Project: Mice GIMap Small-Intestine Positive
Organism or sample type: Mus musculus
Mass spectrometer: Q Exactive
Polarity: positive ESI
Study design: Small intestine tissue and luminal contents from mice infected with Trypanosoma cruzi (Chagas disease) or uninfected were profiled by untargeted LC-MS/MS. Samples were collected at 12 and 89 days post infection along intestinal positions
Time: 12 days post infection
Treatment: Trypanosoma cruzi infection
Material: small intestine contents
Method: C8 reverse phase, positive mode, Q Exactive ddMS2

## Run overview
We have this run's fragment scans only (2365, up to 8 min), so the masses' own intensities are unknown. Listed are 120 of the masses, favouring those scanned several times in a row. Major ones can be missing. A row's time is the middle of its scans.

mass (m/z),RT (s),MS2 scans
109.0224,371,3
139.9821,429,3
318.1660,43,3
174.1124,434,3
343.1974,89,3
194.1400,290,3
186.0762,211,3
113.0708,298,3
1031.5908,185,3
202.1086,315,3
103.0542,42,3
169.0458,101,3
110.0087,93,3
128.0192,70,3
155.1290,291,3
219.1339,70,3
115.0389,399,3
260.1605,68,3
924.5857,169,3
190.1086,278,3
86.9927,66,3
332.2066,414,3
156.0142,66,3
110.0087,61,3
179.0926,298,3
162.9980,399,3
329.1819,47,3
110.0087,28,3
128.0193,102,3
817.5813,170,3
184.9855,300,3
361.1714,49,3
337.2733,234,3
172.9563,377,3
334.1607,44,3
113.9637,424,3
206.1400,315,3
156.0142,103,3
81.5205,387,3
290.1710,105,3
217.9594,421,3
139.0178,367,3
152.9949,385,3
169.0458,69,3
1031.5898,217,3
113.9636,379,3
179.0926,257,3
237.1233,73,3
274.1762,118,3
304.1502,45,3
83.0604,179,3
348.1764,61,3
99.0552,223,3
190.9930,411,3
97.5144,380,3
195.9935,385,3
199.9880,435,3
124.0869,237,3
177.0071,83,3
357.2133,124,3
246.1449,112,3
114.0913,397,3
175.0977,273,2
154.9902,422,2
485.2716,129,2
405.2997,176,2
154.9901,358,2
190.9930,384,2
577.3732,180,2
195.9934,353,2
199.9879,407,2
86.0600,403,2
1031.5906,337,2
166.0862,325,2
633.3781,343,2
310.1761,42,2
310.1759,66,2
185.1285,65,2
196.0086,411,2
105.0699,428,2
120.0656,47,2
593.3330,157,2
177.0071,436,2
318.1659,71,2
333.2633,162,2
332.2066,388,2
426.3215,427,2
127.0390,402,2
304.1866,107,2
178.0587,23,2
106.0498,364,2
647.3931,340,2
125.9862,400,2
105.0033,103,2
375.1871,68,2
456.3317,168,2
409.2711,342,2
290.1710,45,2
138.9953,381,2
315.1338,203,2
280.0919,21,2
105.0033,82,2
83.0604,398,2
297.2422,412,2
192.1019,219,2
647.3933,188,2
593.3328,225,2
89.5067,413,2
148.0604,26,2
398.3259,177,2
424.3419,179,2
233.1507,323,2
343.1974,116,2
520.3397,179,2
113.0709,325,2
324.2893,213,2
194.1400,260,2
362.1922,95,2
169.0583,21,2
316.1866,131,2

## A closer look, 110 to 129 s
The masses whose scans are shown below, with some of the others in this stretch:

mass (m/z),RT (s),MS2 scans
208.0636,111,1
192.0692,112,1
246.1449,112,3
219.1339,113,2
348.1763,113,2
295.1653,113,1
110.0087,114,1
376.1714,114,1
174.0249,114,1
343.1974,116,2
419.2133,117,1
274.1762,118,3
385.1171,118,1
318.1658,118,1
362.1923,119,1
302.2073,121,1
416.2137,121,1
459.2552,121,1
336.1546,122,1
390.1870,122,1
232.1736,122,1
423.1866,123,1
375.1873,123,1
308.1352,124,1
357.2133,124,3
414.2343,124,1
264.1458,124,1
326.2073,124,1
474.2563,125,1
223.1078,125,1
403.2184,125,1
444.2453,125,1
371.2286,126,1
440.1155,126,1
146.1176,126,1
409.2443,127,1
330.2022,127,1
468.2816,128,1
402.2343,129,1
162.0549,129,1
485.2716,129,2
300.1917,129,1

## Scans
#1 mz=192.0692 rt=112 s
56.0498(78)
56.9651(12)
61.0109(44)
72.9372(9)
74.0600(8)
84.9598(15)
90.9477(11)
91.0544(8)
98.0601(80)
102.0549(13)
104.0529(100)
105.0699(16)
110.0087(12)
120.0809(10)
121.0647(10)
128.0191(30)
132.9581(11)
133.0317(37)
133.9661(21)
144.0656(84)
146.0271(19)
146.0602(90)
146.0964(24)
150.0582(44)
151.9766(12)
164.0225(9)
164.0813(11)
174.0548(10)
Likely N-acetyl-dl-methionine, CSCCC(NC(C)=O)C(=O)O (C7H13NO3S, [M+H]+). Estimated probability 0.86.
Annotated peaks: 56.0498 = C3H6N+; 61.0109 = C2H5S+; 74.0600 = C3H8NO+; 91.0544 = C7H7+; 98.0601 = C5H8NO+; 102.0549 = C4H8NO2+; 104.0529 = C4H10NS+; 133.0317 = C5H9O2S+ (*C(CCSC)C(=O)O); 144.0656 = C6H10NO3+; 146.0271 = C5H8NO2S+; 150.0582 = C5H12NO2S+
Ranked candidates for C7H13NO3S [M+H]+: N-acetyl-dl-methionine, CSCCC(NC(C)=O)C(=O)O: 86%; not listed: 14%

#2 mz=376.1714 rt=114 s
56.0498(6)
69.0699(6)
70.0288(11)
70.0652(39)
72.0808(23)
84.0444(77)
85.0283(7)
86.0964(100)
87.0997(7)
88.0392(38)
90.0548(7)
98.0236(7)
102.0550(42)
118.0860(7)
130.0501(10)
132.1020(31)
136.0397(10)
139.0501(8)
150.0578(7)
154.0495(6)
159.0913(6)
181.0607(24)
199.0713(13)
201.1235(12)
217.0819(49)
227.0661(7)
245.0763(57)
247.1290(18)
Ion C15H26N3O8+, likely [M+H]+ of C15H25N3O8; structure open. Estimated probability 0.95.
Annotated peaks: 56.0498 = C3H6N+; 69.0699 = C5H9+; 70.0288 = C3H4NO+; 70.0652 = C4H8N+; 72.0808 = C4H10N+; 84.0444 = C4H6NO+; 85.0283 = C4H5O2+; 86.0964 = C5H12N+; 88.0392 = C3H6NO2+; 90.0548 = C3H8NO2+; 98.0236 = C4H4NO2+; 102.0550 = C4H8NO2+; 118.0860 = C5H12NO2+; 130.0501 = C5H8NO3+; 132.1020 = C6H14NO2+; 136.0397 = C7H6NO2+; 139.0501 = C6H7N2O2+; 154.0495 = C7H8NO3+; 159.0913 = C10H11N2+; 181.0607 = C8H9N2O3+; 199.0713 = C8H11N2O4+; 201.1235 = C9H17N2O3+; 217.0819 = C8H13N2O5+; 227.0661 = C9H11N2O5+; 245.0763 = C9H13N2O6+; 247.1290 = C10H19N2O5+
Ranked candidates for C15H25N3O8 [M+H]+: Asp-Glu-Ile, CCC(C)C(NC(=O)C(CCC(=O)O)NC(=O)C(N)CC(=O)O)C(=O)O: 9%; Asp-Glu-Leu, CC(C)CC(NC(=O)C(CCC(=O)O)NC(=O)C(N)CC(=O)O)C(=O)O: 8%; not listed: 83%

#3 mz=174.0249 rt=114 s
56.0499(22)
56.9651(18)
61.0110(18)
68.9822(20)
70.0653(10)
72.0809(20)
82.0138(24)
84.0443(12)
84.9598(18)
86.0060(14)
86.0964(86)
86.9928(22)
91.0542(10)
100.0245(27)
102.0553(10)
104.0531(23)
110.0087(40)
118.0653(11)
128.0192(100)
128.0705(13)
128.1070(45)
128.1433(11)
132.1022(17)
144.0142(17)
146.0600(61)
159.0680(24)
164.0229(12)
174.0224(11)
Precursor loses CH2O to 144.0142, CH2O2 to 128.0192, CH2O2 + H2O to 110.0087, C2H2O3 to 100.0245.

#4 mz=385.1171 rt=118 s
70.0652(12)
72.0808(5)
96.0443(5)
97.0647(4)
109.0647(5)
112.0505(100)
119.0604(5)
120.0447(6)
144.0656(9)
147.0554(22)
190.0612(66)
Ranked ion formulas (unconfirmed): C15H21N4O6S+ 0.48. Small ions: 144.0656 C6H10NO3+, 112.0505 C4H6N3O+, 70.0652 C4H8N+.

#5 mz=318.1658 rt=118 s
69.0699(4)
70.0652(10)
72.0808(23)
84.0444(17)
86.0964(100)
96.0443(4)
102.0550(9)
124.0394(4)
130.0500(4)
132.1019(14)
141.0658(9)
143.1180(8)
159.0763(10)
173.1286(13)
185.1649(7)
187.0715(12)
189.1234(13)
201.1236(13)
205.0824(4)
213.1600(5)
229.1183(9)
Tentatively Ile-Asp-Ala, CCC(C)C(N)C(=O)NC(CC(=O)O)C(=O)NC(C)C(=O)O or a related isomer (C13H23N3O6, [M+H]+). Estimated probability 0.52.
Annotated peaks: 69.0699 = C5H9+; 70.0652 = C4H8N+; 72.0808 = C4H10N+; 84.0444 = C4H6NO+; 86.0964 = C5H12N+; 96.0443 = C5H6NO+; 102.0550 = C4H8NO2+; 124.0394 = C6H6NO2+; 130.0500 = C5H8NO3+; 132.1019 = C6H14NO2+; 141.0658 = C6H9N2O2+; 143.1180 = C7H15N2O+; 159.0763 = C6H11N2O3+; 173.1286 = C8H17N2O2+; 185.1649 = C10H21N2O+; 187.0715 = C7H11N2O4+; 189.1234 = C8H17N2O3+; 201.1236 = C9H17N2O3+; 205.0824 = C7H13N2O5+; 213.1600 = C11H21N2O2+; 229.1183 = C10H17N2O4+
Ranked candidates for C13H23N3O6 [M+H]+: Ile-Asp-Ala, CCC(C)C(N)C(=O)NC(CC(=O)O)C(=O)NC(C)C(=O)O: 43%; Leu-Asp-Ala, CC(C)CC(N)C(=O)NC(CC(=O)O)C(=O)NC(C)C(=O)O: 9%; not listed: 48%

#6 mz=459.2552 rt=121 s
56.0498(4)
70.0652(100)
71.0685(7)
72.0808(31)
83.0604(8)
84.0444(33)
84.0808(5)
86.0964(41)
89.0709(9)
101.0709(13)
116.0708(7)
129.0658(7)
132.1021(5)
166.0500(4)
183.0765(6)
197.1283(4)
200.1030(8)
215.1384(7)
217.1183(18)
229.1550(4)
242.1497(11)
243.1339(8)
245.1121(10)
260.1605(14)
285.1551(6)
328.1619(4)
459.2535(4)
Ion C19H35N6O7+, likely [M+H]+ of C19H34N6O7; structure open. Estimated probability 0.88.
Annotated peaks: 56.0498 = C3H6N+; 70.0652 = C4H8N+; 72.0808 = C4H10N+; 83.0604 = C4H7N2+; 84.0444 = C4H6NO+; 84.0808 = C5H10N+; 86.0964 = C5H12N+; 89.0709 = C3H9N2O+; 101.0709 = C4H9N2O+; 116.0708 = C5H10NO2+; 129.0658 = C5H9N2O2+; 132.1021 = C6H14NO2+; 166.0500 = C8H8NO3+; 183.0765 = C8H11N2O3+; 197.1283 = C10H17N2O2+; 200.1030 = C8H14N3O3+; 215.1384 = C10H19N2O3+; 217.1183 = C9H17N2O4+; 229.1550 = C11H21N2O3+; 242.1497 = C11H20N3O3+; 243.1339 = C11H19N2O4+; 245.1121 = C8H15N5O4+•; 260.1605 = C11H22N3O4+; 285.1551 = C12H21N4O4+; 328.1619 = C13H22N5O5+; 459.2535 = precursor

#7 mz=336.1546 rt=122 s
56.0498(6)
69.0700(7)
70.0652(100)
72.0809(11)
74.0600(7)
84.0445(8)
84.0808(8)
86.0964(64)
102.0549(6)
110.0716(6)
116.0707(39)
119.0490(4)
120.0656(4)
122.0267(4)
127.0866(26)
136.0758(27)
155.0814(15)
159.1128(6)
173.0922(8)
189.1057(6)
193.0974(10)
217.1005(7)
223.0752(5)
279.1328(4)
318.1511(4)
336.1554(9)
[M+H]+ of C16H21N3O5; probably Gly-Tyr-Pro, NCC(=O)NC(Cc1ccc(O)cc1)C(=O)N1CCCC1C(=O)O or a near isomer. Estimated probability 0.76.
Annotated peaks: 56.0498 = C3H6N+; 69.0700 = C5H9+; 70.0652 = C4H8N+; 72.0809 = C4H10N+; 74.0600 = C3H8NO+; 84.0445 = C4H6NO+; 84.0808 = C5H10N+; 86.0964 = C5H12N+; 102.0549 = C4H8NO2+; 110.0716 = C5H8N3+; 116.0707 = C5H10NO2+; 119.0490 = C8H7O+; 120.0656 = C4H10NO3+; 127.0866 = C6H11N2O+; 136.0758 = C8H10NO+; 155.0814 = C7H11N2O2+; 159.1128 = C7H15N2O2+; 173.0922 = C7H13N2O3+; 193.0974 = C10H13N2O2+; 223.0752 = C15H11O2+; 336.1554 = precursor

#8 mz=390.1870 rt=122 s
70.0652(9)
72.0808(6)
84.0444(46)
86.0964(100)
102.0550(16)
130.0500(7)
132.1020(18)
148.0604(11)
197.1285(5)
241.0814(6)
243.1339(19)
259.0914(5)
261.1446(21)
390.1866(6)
Tentatively Leu-Glu-Glu, CC(C)CC(N)C(=O)NC(CCC(=O)O)C(=O)NC(CCC(=O)O)C(=O)O or a related isomer (C16H27N3O8, [M+H]+). Estimated probability 0.52.
Annotated peaks: 70.0652 = C4H8N+; 72.0808 = C4H10N+; 84.0444 = C4H6NO+; 86.0964 = C5H12N+; 102.0550 = C4H8NO2+; 130.0500 = C5H8NO3+; 132.1020 = C6H14NO2+; 148.0604 = C5H10NO4+; 197.1285 = C10H17N2O2+; 241.0814 = C10H13N2O5+; 243.1339 = C11H19N2O4+; 261.1446 = C11H21N2O5+; 390.1866 = precursor
Ranked candidates for C16H27N3O8 [M+H]+: Leu-Glu-Glu, CC(C)CC(N)C(=O)NC(CCC(=O)O)C(=O)NC(CCC(=O)O)C(=O)O: 40%; Ile-Glu-Glu, CCC(C)C(N)C(=O)NC(CCC(=O)O)C(=O)NC(CCC(=O)O)C(=O)O: 6%; not listed: 54%

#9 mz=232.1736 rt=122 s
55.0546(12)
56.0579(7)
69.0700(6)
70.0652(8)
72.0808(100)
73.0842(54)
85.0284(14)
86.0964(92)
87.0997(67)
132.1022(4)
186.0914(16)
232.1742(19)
Tentatively ValylIsoleucine, CCC(C)C(NC(=O)C(N)C(C)C)C(=O)O or a related isomer (C11H22N2O3, [M+H]+). Estimated probability 0.51. Class: Carboxylic acids and derivatives. What was isolated is the M+1 isotope of that ion.

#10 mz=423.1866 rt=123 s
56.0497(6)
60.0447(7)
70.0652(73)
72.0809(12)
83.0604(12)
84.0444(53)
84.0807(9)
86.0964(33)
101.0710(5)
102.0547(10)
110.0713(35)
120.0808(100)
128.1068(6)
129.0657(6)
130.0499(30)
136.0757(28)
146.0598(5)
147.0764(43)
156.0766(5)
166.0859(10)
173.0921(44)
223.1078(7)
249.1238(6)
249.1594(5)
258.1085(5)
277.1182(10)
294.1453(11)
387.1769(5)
Ion C19H27N4O7+, likely [M+H]+ of C19H26N4O7; structure open. Estimated probability 0.97.
Annotated peaks: 56.0497 = C3H6N+; 60.0447 = C2H6NO+; 70.0652 = C4H8N+; 72.0809 = C4H10N+; 83.0604 = C4H7N2+; 84.0444 = C4H6NO+; 84.0807 = C5H10N+; 86.0964 = C5H12N+; 101.0710 = C4H9N2O+; 102.0547 = C4H8NO2+; 110.0713 = C5H8N3+; 120.0808 = C8H10N+; 128.1068 = C7H14NO+; 129.0657 = C5H9N2O2+; 130.0499 = C5H8NO3+; 136.0757 = C8H10NO+; 146.0598 = C9H8NO+; 147.0764 = C5H11N2O3+; 156.0766 = C6H10N3O2+; 166.0859 = C9H12NO2+; 173.0921 = C7H13N2O3+; 223.1078 = C11H15N2O3+; 249.1238 = C13H17N2O3+; 249.1594 = C14H21N2O2+; 258.1085 = C10H16N3O5+; 277.1182 = C14H17N2O4+; 294.1453 = C14H20N3O4+
Ranked candidates for C19H26N4O7 [M+H]+: Glu-Phe-Gln, NC(=O)CCC(NC(=O)C(Cc1ccccc1)NC(=O)C(N)CCC(=O)O)C(=O)O: 7%; Phe-Glu-Gln, NC(=O)CCC(NC(=O)C(CCC(=O)O)NC(=O)C(N)Cc1ccccc1)C(=O)O: 6%; not listed: 87%

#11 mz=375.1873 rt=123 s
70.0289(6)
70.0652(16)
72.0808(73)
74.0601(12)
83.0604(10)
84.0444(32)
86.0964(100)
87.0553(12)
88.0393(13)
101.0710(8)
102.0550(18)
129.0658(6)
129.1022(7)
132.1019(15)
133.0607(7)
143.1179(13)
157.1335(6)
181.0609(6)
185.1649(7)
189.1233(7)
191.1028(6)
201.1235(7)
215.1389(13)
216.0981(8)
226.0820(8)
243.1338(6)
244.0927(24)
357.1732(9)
Tentatively Asn-Glu-Ile, CCC(C)C(NC(=O)C(CCC(=O)O)NC(=O)C(N)CC(N)=O)C(=O)O or a related isomer (C15H26N4O7, [M+H]+). Estimated probability 0.52.
Annotated peaks: 70.0289 = C3H4NO+; 70.0652 = C4H8N+; 72.0808 = C4H10N+; 74.0601 = C3H8NO+; 83.0604 = C4H7N2+; 84.0444 = C4H6NO+; 86.0964 = C5H12N+; 87.0553 = C3H7N2O+; 88.0393 = C3H6NO2+; 101.0710 = C4H9N2O+; 102.0550 = C4H8NO2+; 129.0658 = C5H9N2O2+; 129.1022 = C6H13N2O+; 132.1019 = C6H14NO2+; 133.0607 = C4H9N2O3+; 143.1179 = C7H15N2O+; 157.1335 = C8H17N2O+; 181.0609 = C8H9N2O3+; 185.1649 = C10H21N2O+; 189.1233 = C8H17N2O3+; 191.1028 = C7H15N2O4+; 201.1235 = C9H17N2O3+; 215.1389 = C10H19N2O3+; 216.0981 = C8H14N3O4+; 226.0820 = C9H12N3O4+; 243.1338 = C11H19N2O4+; 244.0927 = C9H14N3O5+
Ranked candidates for C15H26N4O7 [M+H]+: Asn-Glu-Ile, CCC(C)C(NC(=O)C(CCC(=O)O)NC(=O)C(N)CC(N)=O)C(=O)O: 34%; Asn-Glu-Leu, CC(C)CC(NC(=O)C(CCC(=O)O)NC(=O)C(N)CC(N)=O)C(=O)O: 3%; not listed: 63%

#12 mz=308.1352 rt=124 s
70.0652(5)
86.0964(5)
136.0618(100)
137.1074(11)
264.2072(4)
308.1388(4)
Ranked ion formulas (unconfirmed): C13H18N5O4+ 0.85. The first would be C13H17N5O4 as [M+H]+. Assuming C13H18N5O4+: assigned product ions: 137.1074 C8H13N2+, 136.0618 C5H6N5+, 86.0964 C5H12N+, 70.0652 C4H8N+.

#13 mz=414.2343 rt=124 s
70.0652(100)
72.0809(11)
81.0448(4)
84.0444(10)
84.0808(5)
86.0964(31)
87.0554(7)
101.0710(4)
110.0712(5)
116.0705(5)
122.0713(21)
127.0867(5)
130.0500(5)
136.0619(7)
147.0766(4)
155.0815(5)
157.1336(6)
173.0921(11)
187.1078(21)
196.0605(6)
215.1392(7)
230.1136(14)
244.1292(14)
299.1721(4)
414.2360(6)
Ion C18H32N5O6+, likely [M+H]+ of C18H31N5O6; structure open. Estimated probability 0.89.
Annotated peaks: 70.0652 = C4H8N+; 72.0809 = C4H10N+; 81.0448 = C4H5N2+; 84.0444 = C4H6NO+; 84.0808 = C5H10N+; 86.0964 = C5H12N+; 87.0554 = C3H7N2O+; 101.0710 = C4H9N2O+; 110.0712 = C5H8N3+; 116.0705 = C5H10NO2+; 122.0713 = C6H8N3+; 127.0867 = C6H11N2O+; 130.0500 = C5H8NO3+; 136.0619 = C5H6N5+; 147.0766 = C5H11N2O3+; 155.0815 = C7H11N2O2+; 157.1336 = C8H17N2O+; 173.0921 = C7H13N2O3+; 187.1078 = C8H15N2O3+; 196.0605 = C9H10NO4+; 215.1392 = C10H19N2O3+; 230.1136 = C9H16N3O4+; 244.1292 = C10H18N3O4+; 299.1721 = C13H23N4O4+; 414.2360 = precursor

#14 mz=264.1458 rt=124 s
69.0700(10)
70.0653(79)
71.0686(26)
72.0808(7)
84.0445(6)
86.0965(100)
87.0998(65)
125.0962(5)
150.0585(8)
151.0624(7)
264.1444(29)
Best ion formula, uncertain: C11H23N2O3S+. What was isolated is the M+1 isotope of that ion. Estimated probability 0.64.

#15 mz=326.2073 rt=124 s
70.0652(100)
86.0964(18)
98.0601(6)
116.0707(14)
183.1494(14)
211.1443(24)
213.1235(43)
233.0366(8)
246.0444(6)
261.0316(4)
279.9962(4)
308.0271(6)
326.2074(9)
Tentatively Ile-Pro-Pro, CCC(C)C(N)C(=O)N1CCCC1C(=O)N1CCCC1C(=O)O or a related isomer (C16H27N3O4, [M+H]+). Estimated probability 0.55. Class: Polypeptides.
Annotated peaks: 70.0652 = C4H8N+; 86.0964 = C5H12N+; 98.0601 = C5H8NO+; 116.0707 = C5H10NO2+; 183.1494 = C10H19N2O+; 211.1443 = C11H19N2O2+; 213.1235 = C10H17N2O3+; 326.2074 = precursor

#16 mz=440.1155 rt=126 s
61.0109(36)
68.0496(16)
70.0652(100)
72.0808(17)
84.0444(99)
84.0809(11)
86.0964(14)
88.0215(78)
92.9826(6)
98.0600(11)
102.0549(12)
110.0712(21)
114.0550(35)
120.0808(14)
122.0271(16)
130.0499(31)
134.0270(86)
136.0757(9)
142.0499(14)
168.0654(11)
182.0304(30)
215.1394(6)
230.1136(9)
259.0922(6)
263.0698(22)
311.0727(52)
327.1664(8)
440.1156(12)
Ranked ion formulas (unconfirmed): C15H26N3O8S2+ 0.48; C23H22NO6S+ 0.20. Precursor loses C5H7NO3 to 311.0727. Small ions: 168.0654 C8H10NO3+, 142.0499 C6H8NO3+, 136.0757 C8H10NO+, 130.0499 C5H8NO3+, 120.0808 C8H10N+, 114.0550 C5H8NO2+, 110.0712 C5H8N3+, 102.0549 C4H8NO2+, 98.0600 C5H8NO+, 86.0964 C5H12N+, 84.0809 C5H10N+, 84.0444 C4H6NO+, 72.0808 C4H10N+, 70.0652 C4H8N+, 68.0496 C4H6N+. Often a marker: 110.0712 (histidine immonium), 84.0444 (glutamate or glutamine fragment), 70.0652 (proline immonium); isomers are possible.

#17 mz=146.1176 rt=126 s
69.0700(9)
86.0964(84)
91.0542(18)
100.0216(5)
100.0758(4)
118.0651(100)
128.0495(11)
The ion is C7H16NO2+.

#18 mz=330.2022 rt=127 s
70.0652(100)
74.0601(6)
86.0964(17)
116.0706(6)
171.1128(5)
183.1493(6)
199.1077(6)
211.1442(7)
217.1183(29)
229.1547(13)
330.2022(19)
Tentatively Ile-Pro-Thr, CCC(C)C(N)C(=O)N1CCCC1C(=O)NC(C(=O)O)C(C)O or a related isomer (C15H27N3O5, [M+H]+). Estimated probability 0.61.
Annotated peaks: 70.0652 = C4H8N+; 74.0601 = C3H8NO+; 86.0964 = C5H12N+; 116.0706 = C5H10NO2+; 171.1128 = C8H15N2O2+; 183.1493 = C10H19N2O+; 199.1077 = C9H15N2O3+; 211.1442 = C11H19N2O2+; 217.1183 = C9H17N2O4+; 229.1547 = C11H21N2O3+; 330.2022 = precursor

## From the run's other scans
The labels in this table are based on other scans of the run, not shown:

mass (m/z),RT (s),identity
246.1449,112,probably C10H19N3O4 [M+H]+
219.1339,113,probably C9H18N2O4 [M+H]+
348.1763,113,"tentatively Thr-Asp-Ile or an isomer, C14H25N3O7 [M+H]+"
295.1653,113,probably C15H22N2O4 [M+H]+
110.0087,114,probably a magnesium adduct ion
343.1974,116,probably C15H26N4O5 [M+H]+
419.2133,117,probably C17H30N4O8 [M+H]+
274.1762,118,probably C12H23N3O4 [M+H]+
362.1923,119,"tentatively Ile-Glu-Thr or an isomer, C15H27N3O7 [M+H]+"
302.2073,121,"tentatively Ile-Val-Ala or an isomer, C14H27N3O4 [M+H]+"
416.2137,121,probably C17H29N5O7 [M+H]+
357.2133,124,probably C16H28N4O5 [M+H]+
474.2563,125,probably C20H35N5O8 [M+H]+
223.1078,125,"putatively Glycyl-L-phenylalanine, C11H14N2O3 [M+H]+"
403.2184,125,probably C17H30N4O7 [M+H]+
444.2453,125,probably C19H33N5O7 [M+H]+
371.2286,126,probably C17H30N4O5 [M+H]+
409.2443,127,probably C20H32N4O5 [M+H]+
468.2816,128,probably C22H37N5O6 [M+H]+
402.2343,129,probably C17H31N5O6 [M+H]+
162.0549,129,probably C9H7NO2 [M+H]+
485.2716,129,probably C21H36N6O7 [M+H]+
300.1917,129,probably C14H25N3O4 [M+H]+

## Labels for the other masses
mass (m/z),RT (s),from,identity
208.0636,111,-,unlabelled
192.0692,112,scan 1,"likely N-acetyl-dl-methionine, C7H13NO3S [M+H]+"
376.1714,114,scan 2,probably C15H25N3O8 [M+H]+
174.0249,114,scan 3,unlabelled
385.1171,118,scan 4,unlabelled
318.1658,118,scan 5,"tentatively Ile-Asp-Ala or an isomer, C13H23N3O6 [M+H]+"
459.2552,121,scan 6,probably C19H34N6O7 [M+H]+
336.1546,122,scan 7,"likely Gly-Tyr-Pro or an isomer, C16H21N3O5 [M+H]+"
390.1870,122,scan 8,"tentatively Leu-Glu-Glu or an isomer, C16H27N3O8 [M+H]+"
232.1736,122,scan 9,perhaps an isotope peak of C11H23N2O3+
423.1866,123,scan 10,probably C19H26N4O7 [M+H]+
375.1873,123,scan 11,"tentatively Asn-Glu-Ile or an isomer, C15H26N4O7 [M+H]+"
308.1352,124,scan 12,unlabelled
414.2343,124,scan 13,probably C18H31N5O6 [M+H]+
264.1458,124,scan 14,perhaps an isotope peak of C11H23N2O3S+
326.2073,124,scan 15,"tentatively Ile-Pro-Pro or an isomer, C16H27N3O4 [M+H]+"
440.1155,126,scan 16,unlabelled
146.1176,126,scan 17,probably C7H16NO2+
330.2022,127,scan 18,"tentatively Ile-Pro-Thr or an isomer, C15H27N3O5 [M+H]+"